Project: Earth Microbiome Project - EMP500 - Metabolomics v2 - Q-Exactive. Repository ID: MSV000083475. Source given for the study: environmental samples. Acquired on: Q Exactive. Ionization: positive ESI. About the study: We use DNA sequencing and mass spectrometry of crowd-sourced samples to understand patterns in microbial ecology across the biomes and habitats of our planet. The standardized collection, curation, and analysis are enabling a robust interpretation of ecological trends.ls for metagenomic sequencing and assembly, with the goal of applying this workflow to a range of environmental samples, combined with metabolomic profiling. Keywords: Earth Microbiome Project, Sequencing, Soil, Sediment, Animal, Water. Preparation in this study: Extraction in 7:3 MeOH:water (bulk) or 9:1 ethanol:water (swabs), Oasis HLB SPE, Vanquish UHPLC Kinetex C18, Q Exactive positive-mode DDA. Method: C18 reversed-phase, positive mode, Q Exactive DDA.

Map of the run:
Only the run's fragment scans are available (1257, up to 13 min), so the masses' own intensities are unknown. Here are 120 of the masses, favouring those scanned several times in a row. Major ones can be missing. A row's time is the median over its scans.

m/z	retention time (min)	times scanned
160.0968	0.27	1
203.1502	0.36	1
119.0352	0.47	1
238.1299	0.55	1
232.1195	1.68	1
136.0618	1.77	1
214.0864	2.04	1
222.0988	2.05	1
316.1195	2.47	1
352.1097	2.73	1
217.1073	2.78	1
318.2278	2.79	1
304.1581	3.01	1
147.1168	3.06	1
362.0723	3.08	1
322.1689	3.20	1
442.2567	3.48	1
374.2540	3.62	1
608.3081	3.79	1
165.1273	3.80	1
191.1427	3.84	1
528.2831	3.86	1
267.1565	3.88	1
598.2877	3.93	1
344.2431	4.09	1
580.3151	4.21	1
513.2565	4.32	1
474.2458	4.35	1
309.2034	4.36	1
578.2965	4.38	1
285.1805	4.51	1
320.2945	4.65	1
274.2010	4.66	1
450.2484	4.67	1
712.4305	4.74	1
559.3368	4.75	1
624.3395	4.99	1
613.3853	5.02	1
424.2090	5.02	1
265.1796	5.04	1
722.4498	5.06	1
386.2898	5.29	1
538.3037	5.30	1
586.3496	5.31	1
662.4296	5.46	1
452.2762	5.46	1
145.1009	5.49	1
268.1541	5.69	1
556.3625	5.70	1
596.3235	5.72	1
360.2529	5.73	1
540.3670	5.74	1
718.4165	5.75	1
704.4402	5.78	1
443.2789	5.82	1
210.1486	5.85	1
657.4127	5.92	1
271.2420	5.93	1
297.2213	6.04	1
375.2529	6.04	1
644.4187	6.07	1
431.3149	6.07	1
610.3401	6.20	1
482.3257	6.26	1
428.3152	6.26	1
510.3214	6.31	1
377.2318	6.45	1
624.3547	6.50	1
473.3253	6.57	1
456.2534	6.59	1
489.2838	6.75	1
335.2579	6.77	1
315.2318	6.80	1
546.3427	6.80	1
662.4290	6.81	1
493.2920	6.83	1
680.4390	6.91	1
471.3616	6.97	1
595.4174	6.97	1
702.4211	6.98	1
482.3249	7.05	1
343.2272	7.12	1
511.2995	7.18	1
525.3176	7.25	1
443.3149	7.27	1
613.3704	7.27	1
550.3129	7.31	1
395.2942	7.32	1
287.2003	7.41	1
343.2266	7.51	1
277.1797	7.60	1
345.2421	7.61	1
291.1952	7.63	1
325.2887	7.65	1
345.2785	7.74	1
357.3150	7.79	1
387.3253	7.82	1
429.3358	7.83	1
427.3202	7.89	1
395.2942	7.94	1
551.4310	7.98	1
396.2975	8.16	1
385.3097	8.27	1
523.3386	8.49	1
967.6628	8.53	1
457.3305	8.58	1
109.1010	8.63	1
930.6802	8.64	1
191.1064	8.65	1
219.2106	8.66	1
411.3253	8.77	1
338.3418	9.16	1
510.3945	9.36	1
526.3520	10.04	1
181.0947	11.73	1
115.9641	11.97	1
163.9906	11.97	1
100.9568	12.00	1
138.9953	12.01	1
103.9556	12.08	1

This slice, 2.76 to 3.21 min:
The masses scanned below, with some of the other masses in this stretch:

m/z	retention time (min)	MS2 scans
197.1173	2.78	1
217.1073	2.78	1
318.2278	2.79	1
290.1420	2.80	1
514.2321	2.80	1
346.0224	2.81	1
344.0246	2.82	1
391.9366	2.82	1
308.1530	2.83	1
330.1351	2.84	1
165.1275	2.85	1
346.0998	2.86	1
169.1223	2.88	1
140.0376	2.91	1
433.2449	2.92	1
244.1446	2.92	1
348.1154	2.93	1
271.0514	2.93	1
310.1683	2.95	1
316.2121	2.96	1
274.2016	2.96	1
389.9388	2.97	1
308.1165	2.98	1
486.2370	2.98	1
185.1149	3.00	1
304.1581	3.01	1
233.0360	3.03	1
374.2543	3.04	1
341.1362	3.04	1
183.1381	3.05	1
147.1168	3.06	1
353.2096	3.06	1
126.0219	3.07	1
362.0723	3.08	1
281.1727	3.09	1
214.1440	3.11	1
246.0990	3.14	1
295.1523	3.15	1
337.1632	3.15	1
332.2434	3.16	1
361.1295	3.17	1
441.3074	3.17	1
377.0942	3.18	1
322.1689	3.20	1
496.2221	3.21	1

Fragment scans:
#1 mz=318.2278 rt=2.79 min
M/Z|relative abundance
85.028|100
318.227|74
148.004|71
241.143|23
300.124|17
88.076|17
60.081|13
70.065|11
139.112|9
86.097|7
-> Lipid: CAR 9:0;O (C16H31NO5, [M+H]+).
Assigned peaks:
318.227 C16H32NO5+ (precursor)
241.143 C13H21O4+
139.112 C9H15O+ (loss of C7H17NO4)
88.076 C4H10NO+
86.097 C5H12N+
85.028 C4H5O2+
70.065 C4H8N+
60.081 C3H10N+

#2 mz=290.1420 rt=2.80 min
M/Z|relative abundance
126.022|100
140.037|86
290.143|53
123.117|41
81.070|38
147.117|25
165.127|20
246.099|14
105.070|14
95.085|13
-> C13H24NO4S+; most likely C13H23NO4S as [M+H]+. No structure assigned. (p = 0.82).
Structure candidates for C13H23NO4S [M+H]+, most likely first:
CC(C)=CCCC(C)=CCC(=O)NCCS(=O)(=O)O (in silico): 0.17
none of these: 0.83
Assigned peaks:
290.143 C13H24NO4S+ (precursor)
165.127 C11H17O+ (loss of C2H7NO3S)
147.117 C11H15+
140.037 C3H10NO3S+ (loss of C10H14O)
126.022 C2H8NO3S+ (loss of C11H16O)
105.070 C8H9+
95.085 C7H11+ (loss of C6H13NO4S)
81.070 C6H9+

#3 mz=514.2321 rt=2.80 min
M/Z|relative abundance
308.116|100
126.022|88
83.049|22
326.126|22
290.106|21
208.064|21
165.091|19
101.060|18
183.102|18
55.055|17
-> Small ions: 101.060 C5H9O2+, 83.049 C5H7O+, 55.055 C4H7+.

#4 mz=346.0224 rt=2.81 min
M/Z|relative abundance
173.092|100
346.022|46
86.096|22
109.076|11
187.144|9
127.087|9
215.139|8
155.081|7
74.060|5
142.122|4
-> Small ions: 127.087 C6H11N2O+, 109.076 C6H9N2+, 86.096 C5H12N+, 74.060 C3H8NO+.

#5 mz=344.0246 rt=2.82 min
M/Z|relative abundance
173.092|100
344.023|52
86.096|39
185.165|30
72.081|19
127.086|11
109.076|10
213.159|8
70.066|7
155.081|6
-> [M+H]+ of C12H14BrN3O4; best candidate, uncertain: manzacidin A, CC1(COC(=O)c2cc(Br)c[nH]2)CC(C(=O)O)N=CN1. A better scan would help confirm this. (p = 0.58).
Structure candidates for C12H14BrN3O4 [M+H]+, most likely first:
manzacidin A, CC1(COC(=O)c2cc(Br)c[nH]2)CC(C(=O)O)N=CN1: 0.58
CC1(COC(=O)c2ccc(Br)[nH]2)CC(C(=O)O)N=CN1: 0.03
none of these: 0.39
Assigned peaks:
344.023 C12H15BrN3O4+ (precursor)
173.092 C7H13N2O3+ (loss of C5H2BrNO)
155.081 C7H11N2O2+ (loss of C5H4BrNO2)
127.086 C6H11N2O+
109.076 C6H9N2+
86.096 C5H12N+
72.081 C4H10N+
70.066 C4H8N+

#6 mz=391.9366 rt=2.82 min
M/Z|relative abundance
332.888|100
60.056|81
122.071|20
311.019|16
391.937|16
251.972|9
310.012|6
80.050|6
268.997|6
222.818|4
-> Small ions: 122.071 C6H8N3+, 80.050 C5H6N+.

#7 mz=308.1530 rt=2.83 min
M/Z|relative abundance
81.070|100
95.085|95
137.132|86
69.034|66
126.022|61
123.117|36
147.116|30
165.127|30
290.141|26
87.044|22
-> A weak lead: FA 11:1;O amide of taurine, C13H25NO5S, [M+H]+. (p = 0.54).
Assigned peaks:
290.141 C13H24NO4S+ (loss of H2O)
165.127 C11H17O+
147.116 C11H15+
137.132 C10H17+ (loss of C3H9NO5S)
126.022 C2H8NO3S+ (loss of C11H18O2)
95.085 C7H11+
87.044 C4H7O2+
81.070 C6H9+
69.034 C4H5O+

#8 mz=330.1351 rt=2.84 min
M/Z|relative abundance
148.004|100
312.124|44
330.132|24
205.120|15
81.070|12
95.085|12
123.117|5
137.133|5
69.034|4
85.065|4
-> Elutes with scan 7, and together they fit one molecule, C13H25NO5S, as [M+H]+ there and [M+Na]+ here. The ion is then C13H25NNaO5S+.
Assigned peaks:
330.132 C13H25NNaO5S+ (precursor)
312.124 C13H23NNaO4S+ (loss of H2O)
205.120 C11H18NaO2+ (loss of C2H7NO3S)
137.133 C10H17+ (loss of C3H8NNaO5S)
95.085 C7H11+
81.070 C6H9+

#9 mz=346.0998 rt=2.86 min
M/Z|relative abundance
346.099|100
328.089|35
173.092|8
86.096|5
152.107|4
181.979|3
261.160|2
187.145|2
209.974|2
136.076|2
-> Neutral losses: H2O to 328.089. Small ions: 173.092 C7H13N2O3+, 152.107 C9H14NO+, 136.076 C8H10NO+, 86.096 C5H12N+. Formula candidates: C11H16N5O8+ 0.37.

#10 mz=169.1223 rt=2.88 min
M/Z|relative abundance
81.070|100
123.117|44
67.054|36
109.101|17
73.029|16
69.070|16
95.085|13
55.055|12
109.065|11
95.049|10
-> The ion is C10H17O2+. A better scan would help confirm this. (p = 0.98).
Assigned peaks:
109.101 C8H13+ (loss of C2H4O2)
109.065 C7H9O+ (loss of C3H8O)
95.085 C7H11+ (loss of C3H6O2)
95.049 C6H7O+ (loss of C4H10O)
81.070 C6H9+ (loss of C4H8O2)
73.029 C3H5O2+ (loss of C7H12)
69.070 C5H9+ (loss of C5H8O2)
67.054 C5H7+ (loss of C5H10O2)
55.055 C4H7+ (loss of C6H10O2)

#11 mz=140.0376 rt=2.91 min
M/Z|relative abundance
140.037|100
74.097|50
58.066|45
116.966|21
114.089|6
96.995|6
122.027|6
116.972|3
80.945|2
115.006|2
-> The ion is C3H10NO3S+.

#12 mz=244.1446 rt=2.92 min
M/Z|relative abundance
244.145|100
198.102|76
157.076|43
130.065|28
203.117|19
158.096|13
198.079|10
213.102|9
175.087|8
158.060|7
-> Ion formula probably C14H18N3O+. (p = 0.51).
Assigned peaks:
244.145 C14H18N3O+ (precursor)
213.102 C13H13N2O+ (loss of CH5N)
203.117 C12H15N2O+ (loss of C2H3N)
198.102 C12H12N3+ (loss of C2H6O)
198.079 C12H10N2O+•
175.087 C10H11N2O+ (loss of C4H7N)
158.096 C11H12N+ (loss of C3H6N2O)
158.060 C10H8NO+ (loss of C4H10N2)
157.076 C10H9N2+ (loss of C4H9NO)
130.065 C9H8N+ (loss of C5H10N2O)

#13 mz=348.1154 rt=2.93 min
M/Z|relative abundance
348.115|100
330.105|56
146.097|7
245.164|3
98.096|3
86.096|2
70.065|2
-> Neutral losses: H2O to 330.105. Small ions: 146.097 C10H12N+. Formula candidates: C21H19NO2P+ 0.48.

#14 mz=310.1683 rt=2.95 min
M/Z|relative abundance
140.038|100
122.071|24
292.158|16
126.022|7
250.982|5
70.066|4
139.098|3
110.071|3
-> Neutral losses: H2O to 292.158. Small ions: 122.071 C6H8N3+. Formula candidates: C16H25ClN3O+ 0.08.

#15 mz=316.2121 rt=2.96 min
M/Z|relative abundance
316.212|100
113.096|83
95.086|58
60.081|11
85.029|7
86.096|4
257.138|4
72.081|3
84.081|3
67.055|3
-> C16H30NO5+; most likely C16H29NO5 as [M+H]+. No structure assigned. (p = 0.88).
Assigned peaks:
316.212 C16H30NO5+ (precursor)
257.138 C13H21O5+ (loss of C3H9N)
113.096 C7H13O+
95.086 C7H11+
86.096 C5H12N+
85.029 C4H5O2+
60.081 C3H10N+

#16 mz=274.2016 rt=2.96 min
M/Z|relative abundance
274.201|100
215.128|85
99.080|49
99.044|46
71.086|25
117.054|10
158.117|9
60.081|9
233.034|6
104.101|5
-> [M]+ of C14H28NO4; best candidate, uncertain: (4-carboxy-3-hexanoyloxybutyl)-trimethylazanium, CCCCCC(=O)OC(CC[N+](C)(C)C)CC(=O)O. (p = 0.62). Likely class: Fatty Acyls.
Structure candidates for C14H28NO4 [M]+, most likely first:
(4-carboxy-3-hexanoyloxybutyl)-trimethylazanium, CCCCCC(=O)OC(CC[N+](C)(C)C)CC(=O)O: 0.62
none of these: 0.38
Assigned peaks:
274.201 C14H28NO4+ (precursor)
215.128 C11H19O4+ (loss of C3H9N)
158.117 C8H16NO2+ (loss of C6H12O2)
117.054 C5H9O3+ (loss of C9H19NO)
99.080 C6H11O+ (loss of C8H17NO3)
99.044 C5H7O2+ (loss of C9H21NO2)
71.086 C5H11+
60.081 C3H10N+

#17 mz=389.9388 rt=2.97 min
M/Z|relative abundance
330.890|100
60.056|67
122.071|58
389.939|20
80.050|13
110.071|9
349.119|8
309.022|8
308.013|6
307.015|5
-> Small ions: 122.071 C6H8N3+, 110.071 C5H8N3+, 80.050 C5H6N+.

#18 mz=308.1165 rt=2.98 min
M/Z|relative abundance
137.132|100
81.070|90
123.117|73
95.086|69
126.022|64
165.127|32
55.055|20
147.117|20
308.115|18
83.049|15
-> A weak lead: FA 10:2;O2 amide of taurine, C12H21NO6S, [M+H]+. (p = 0.63).
Assigned peaks:
308.115 C12H22NO6S+ (precursor)
165.127 C11H17O+ (loss of CH5NO5S)
147.117 C11H15+
137.132 C10H17+ (loss of C2H5NO6S)
126.022 C2H8NO3S+ (loss of C10H14O3)
95.086 C7H11+
83.049 C5H7O+
81.070 C6H9+
55.055 C4H7+

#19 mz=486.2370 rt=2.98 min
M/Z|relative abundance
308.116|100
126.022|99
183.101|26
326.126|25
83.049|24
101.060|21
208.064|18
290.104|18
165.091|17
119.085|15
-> Small ions: 119.085 C9H11+, 101.060 C5H9O2+, 83.049 C5H7O+.

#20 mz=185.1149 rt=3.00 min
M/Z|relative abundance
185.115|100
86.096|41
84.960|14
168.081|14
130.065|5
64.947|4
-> Not annotated.

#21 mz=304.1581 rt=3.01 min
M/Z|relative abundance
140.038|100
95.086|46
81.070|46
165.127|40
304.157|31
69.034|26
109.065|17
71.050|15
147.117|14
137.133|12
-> Ion formula probably C14H26NO4S+. (p = 0.79).
Assigned peaks:
304.157 C14H26NO4S+ (precursor)
165.127 C11H17O+ (loss of C3H9NO3S)
147.117 C11H15+
140.038 C3H10NO3S+ (loss of C11H16O)
137.133 C10H17+ (loss of C4H9NO4S)
109.065 C7H9O+ (loss of C7H17NO3S)
95.086 C7H11+
81.070 C6H9+
71.050 C4H7O+
69.034 C4H5O+

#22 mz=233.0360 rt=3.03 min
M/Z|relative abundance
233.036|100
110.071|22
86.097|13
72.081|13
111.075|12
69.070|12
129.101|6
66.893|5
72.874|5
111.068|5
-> Ion formula probably C9H10N2NaO2S+. Another ion of the same compound would help confirm this.

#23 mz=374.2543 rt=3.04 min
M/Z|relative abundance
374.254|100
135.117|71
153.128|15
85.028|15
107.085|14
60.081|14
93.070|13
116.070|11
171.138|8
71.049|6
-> C19H36NO6+; most likely C19H35NO6 as [M+H]+. No structure assigned. (p = 0.75).
Assigned peaks:
374.254 C19H36NO6+ (precursor)
171.138 C10H19O2+
153.128 C10H17O+
116.070 C5H10NO2+
107.085 C8H11+
93.070 C7H9+
85.028 C4H5O2+
71.049 C4H7O+
60.081 C3H10N+

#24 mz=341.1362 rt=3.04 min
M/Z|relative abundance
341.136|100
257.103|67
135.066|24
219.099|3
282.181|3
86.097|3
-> C16H17N6O3+; most likely C16H16N6O3 as [M+H]+. No structure assigned. (p = 0.74).
Structure candidates for C16H16N6O3 [M+H]+, most likely first:
clathridimine, CN1C(=N)NC(=Nc2nc(Cc3ccc4c(c3)OCO4)cn2C)C1=O: 0.14
Cc1noc(CNc2ncc(Cc3ccc4c(c3)OCO4)c(N)n2)n1 (in silico): 0.05
none of these: 0.81
Assigned peaks:
341.136 C16H17N6O3+ (precursor)
257.103 C13H13N4O2+ (loss of C3H4N2O)
219.099 C9H11N6O+ (loss of C7H6O2)
135.066 C6H7N4+

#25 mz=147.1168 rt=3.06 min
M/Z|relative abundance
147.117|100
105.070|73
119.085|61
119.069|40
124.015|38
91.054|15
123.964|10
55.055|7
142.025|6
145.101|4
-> The ion is C11H15+. (p = 1.00).
Assigned peaks:
147.117 C11H15+ (precursor)
119.085 C9H11+ (loss of C2H4)
105.070 C8H9+ (loss of C3H6)
91.054 C7H7+ (loss of C4H8)
55.055 C4H7+ (loss of C7H8)

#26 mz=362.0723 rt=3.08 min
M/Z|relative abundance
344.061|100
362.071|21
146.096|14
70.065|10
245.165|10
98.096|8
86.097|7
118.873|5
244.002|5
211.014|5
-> Neutral losses: H2O to 344.061. Formula candidates: C14H20NO6S2+ 0.79. The first would be C14H19NO6S2 as [M+H]+. Under C14H20NO6S2+: peaks explained: 344.061 C14H18NO5S2+, 146.096 C10H12N+, 98.096 C6H12N+, 86.097 C5H12N+, 70.065 C4H8N+.

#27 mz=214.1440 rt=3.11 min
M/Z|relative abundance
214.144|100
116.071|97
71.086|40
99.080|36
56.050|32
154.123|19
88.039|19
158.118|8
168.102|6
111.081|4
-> The ion is C11H20NO3+. (p = 0.96). Likely class: Carboxylic acids and derivatives.
Assigned peaks:
214.144 C11H20NO3+ (precursor)
168.102 C9H14NO2+ (loss of C2H6O)
158.118 C8H16NO2+ (loss of C3H4O)
154.123 C9H16NO+ (loss of C2H4O2)
116.071 C5H10NO2+ (loss of C6H10O)
111.081 C7H11O+ (loss of C4H9NO2)
99.080 C6H11O+ (loss of C5H9NO2)
88.039 C3H6NO2+ (loss of C8H14O)
71.086 C5H11+ (loss of C6H9NO3)
56.050 C3H6N+ (loss of C8H14O3)

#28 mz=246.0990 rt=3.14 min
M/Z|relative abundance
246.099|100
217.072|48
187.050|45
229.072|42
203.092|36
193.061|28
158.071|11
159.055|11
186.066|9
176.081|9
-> [M+H]+ of C11H11N5O2; best candidate, uncertain: N=C1NC(=O)C(=C2CCNC(=O)c3[nH]ccc32)N1. (p = 0.59).
Structure candidates for C11H11N5O2 [M+H]+, most likely first:
N=C1NC(=O)C(=C2CCNC(=O)c3[nH]ccc32)N1: 0.59
NC1=NC(=C2CNC(=O)c3[nH]ccc3C2)C(=O)N1: 0.06
none of these: 0.35
Assigned peaks:
246.099 C11H12N5O2+ (precursor)
229.072 C11H9N4O2+ (loss of NH3)
217.072 C10H9N4O2+ (loss of CH3N)
203.092 C10H11N4O+ (loss of HNCO)
187.050 C10H7N2O2+ (loss of CH5N3)
186.066 C10H8N3O+ (loss of CH4N2O)
176.081 C9H10N3O+ (loss of C2H2N2O)
159.055 C9H7N2O+ (loss of C2H5N3O)
158.071 C9H8N3+ (loss of C2H4N2O2)

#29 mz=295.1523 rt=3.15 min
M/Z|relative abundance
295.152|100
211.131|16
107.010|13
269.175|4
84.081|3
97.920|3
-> Ion formula probably C12H19N6O3+. Possibly formed in the source.

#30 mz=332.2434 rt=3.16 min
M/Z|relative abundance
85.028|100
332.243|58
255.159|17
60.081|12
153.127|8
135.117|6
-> [M+H]+ of CAR 10:0;O, C17H33NO5 (rule-based lipid annotation).
Assigned peaks:
332.243 C17H34NO5+ (precursor)
255.159 C14H23O4+
153.127 C10H17O+ (loss of C7H17NO4)
85.028 C4H5O2+
60.081 C3H10N+

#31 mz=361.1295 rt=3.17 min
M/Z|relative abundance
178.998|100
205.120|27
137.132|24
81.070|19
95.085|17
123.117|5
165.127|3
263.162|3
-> Small ions: 137.132 C10H17+, 95.085 C7H11+, 81.070 C6H9+.

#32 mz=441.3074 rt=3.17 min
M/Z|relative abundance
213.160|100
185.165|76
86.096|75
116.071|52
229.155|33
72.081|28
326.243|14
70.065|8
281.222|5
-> C22H41N4O5+; most likely C22H40N4O5 as [M+H]+. No structure assigned. (p = 0.99).
Assigned peaks:
326.243 C17H32N3O3+ (loss of C5H9NO2)
281.222 C16H29N2O2+ (loss of C6H12N2O3)
229.155 C11H21N2O3+
213.160 C11H21N2O2+
185.165 C10H21N2O+
116.071 C5H10NO2+
86.096 C5H12N+
72.081 C4H10N+
70.065 C4H8N+

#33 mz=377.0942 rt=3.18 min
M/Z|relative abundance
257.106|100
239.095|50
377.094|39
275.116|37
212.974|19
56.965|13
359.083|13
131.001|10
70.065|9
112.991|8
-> Neutral losses: H2O to 359.083. Small ions: 70.065 C4H8N+. Formula candidates: C13H21N4O5S2+ 0.08.

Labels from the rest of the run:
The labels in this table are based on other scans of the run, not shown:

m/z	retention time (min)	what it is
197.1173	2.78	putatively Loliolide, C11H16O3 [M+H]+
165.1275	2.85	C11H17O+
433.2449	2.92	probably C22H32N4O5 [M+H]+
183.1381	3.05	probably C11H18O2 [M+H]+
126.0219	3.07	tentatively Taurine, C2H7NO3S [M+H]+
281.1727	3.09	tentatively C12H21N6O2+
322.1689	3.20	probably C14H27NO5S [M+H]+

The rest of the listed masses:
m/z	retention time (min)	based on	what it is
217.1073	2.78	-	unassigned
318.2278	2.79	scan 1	CAR 9:0;O, C16H31NO5 [M+H]+
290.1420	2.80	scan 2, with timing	probably [M+H-H2O]+ of the molecule that gives 308.1530 (tentatively FA 11:1;O amide of taurine)
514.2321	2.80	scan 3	unassigned
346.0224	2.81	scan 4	unassigned
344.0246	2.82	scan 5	tentatively manzacidin A, C12H14BrN3O4 [M+H]+
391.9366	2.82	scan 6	unassigned
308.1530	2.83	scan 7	tentatively FA 11:1;O amide of taurine, C13H25NO5S [M+H]+
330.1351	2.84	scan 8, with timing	probably [M+Na]+ of the molecule that gives 308.1530 (tentatively FA 11:1;O amide of taurine)
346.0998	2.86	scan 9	unassigned
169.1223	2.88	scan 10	probably C10H17O2+
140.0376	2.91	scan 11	probably C3H10NO3S+
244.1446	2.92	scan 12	tentatively C14H18N3O+
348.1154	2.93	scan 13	unassigned
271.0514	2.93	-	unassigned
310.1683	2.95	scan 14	unassigned
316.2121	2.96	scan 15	probably C16H29NO5 [M+H]+
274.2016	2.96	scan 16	tentatively (4-carboxy-3-hexanoyloxybutyl)-trimethylazanium, C14H28NO4 [M]+
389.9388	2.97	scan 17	unassigned
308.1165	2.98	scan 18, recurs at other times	tentatively FA 10:2;O2 amide of taurine, C12H21NO6S [M+H]+ (perhaps background, or a peak's tail)
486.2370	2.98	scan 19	unassigned
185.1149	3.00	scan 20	unassigned
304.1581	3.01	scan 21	tentatively C14H26NO4S+
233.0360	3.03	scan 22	tentatively C9H10N2NaO2S+
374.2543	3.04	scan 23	probably C19H35NO6 [M+H]+
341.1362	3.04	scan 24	probably C16H16N6O3 [M+H]+
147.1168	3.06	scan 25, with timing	probably [M+H-2H2O]+ of the molecule that gives 183.1381 (C11H18O2)
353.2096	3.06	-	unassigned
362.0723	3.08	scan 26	unassigned
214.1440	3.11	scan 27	C11H20NO3+
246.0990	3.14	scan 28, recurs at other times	tentatively N=C1NC(=O)C(=C2CCNC(=O)c3[nH]ccc32)N1, C11H11N5O2 [M+H]+ (perhaps background, or a peak's tail)
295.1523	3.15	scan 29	tentatively C12H19N6O3+
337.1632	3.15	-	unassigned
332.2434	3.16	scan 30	CAR 10:0;O, C17H33NO5 [M+H]+
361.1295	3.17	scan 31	unassigned
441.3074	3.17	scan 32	probably C22H40N4O5 [M+H]+
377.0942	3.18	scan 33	unassigned
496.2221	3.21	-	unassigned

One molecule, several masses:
- At 2.83 min, 3 masses probably come from one molecule, tentatively FA 11:1;O amide of taurine (C13H25NO5S): 308.1530 [M+H]+, 330.1351 [M+Na]+ and 290.1420 [M+H-H2O]+.
- At 3.05 min, 2 masses probably come from one molecule, C11H18O2: 183.1381 [M+H]+ and 147.1168 [M+H-2H2O]+.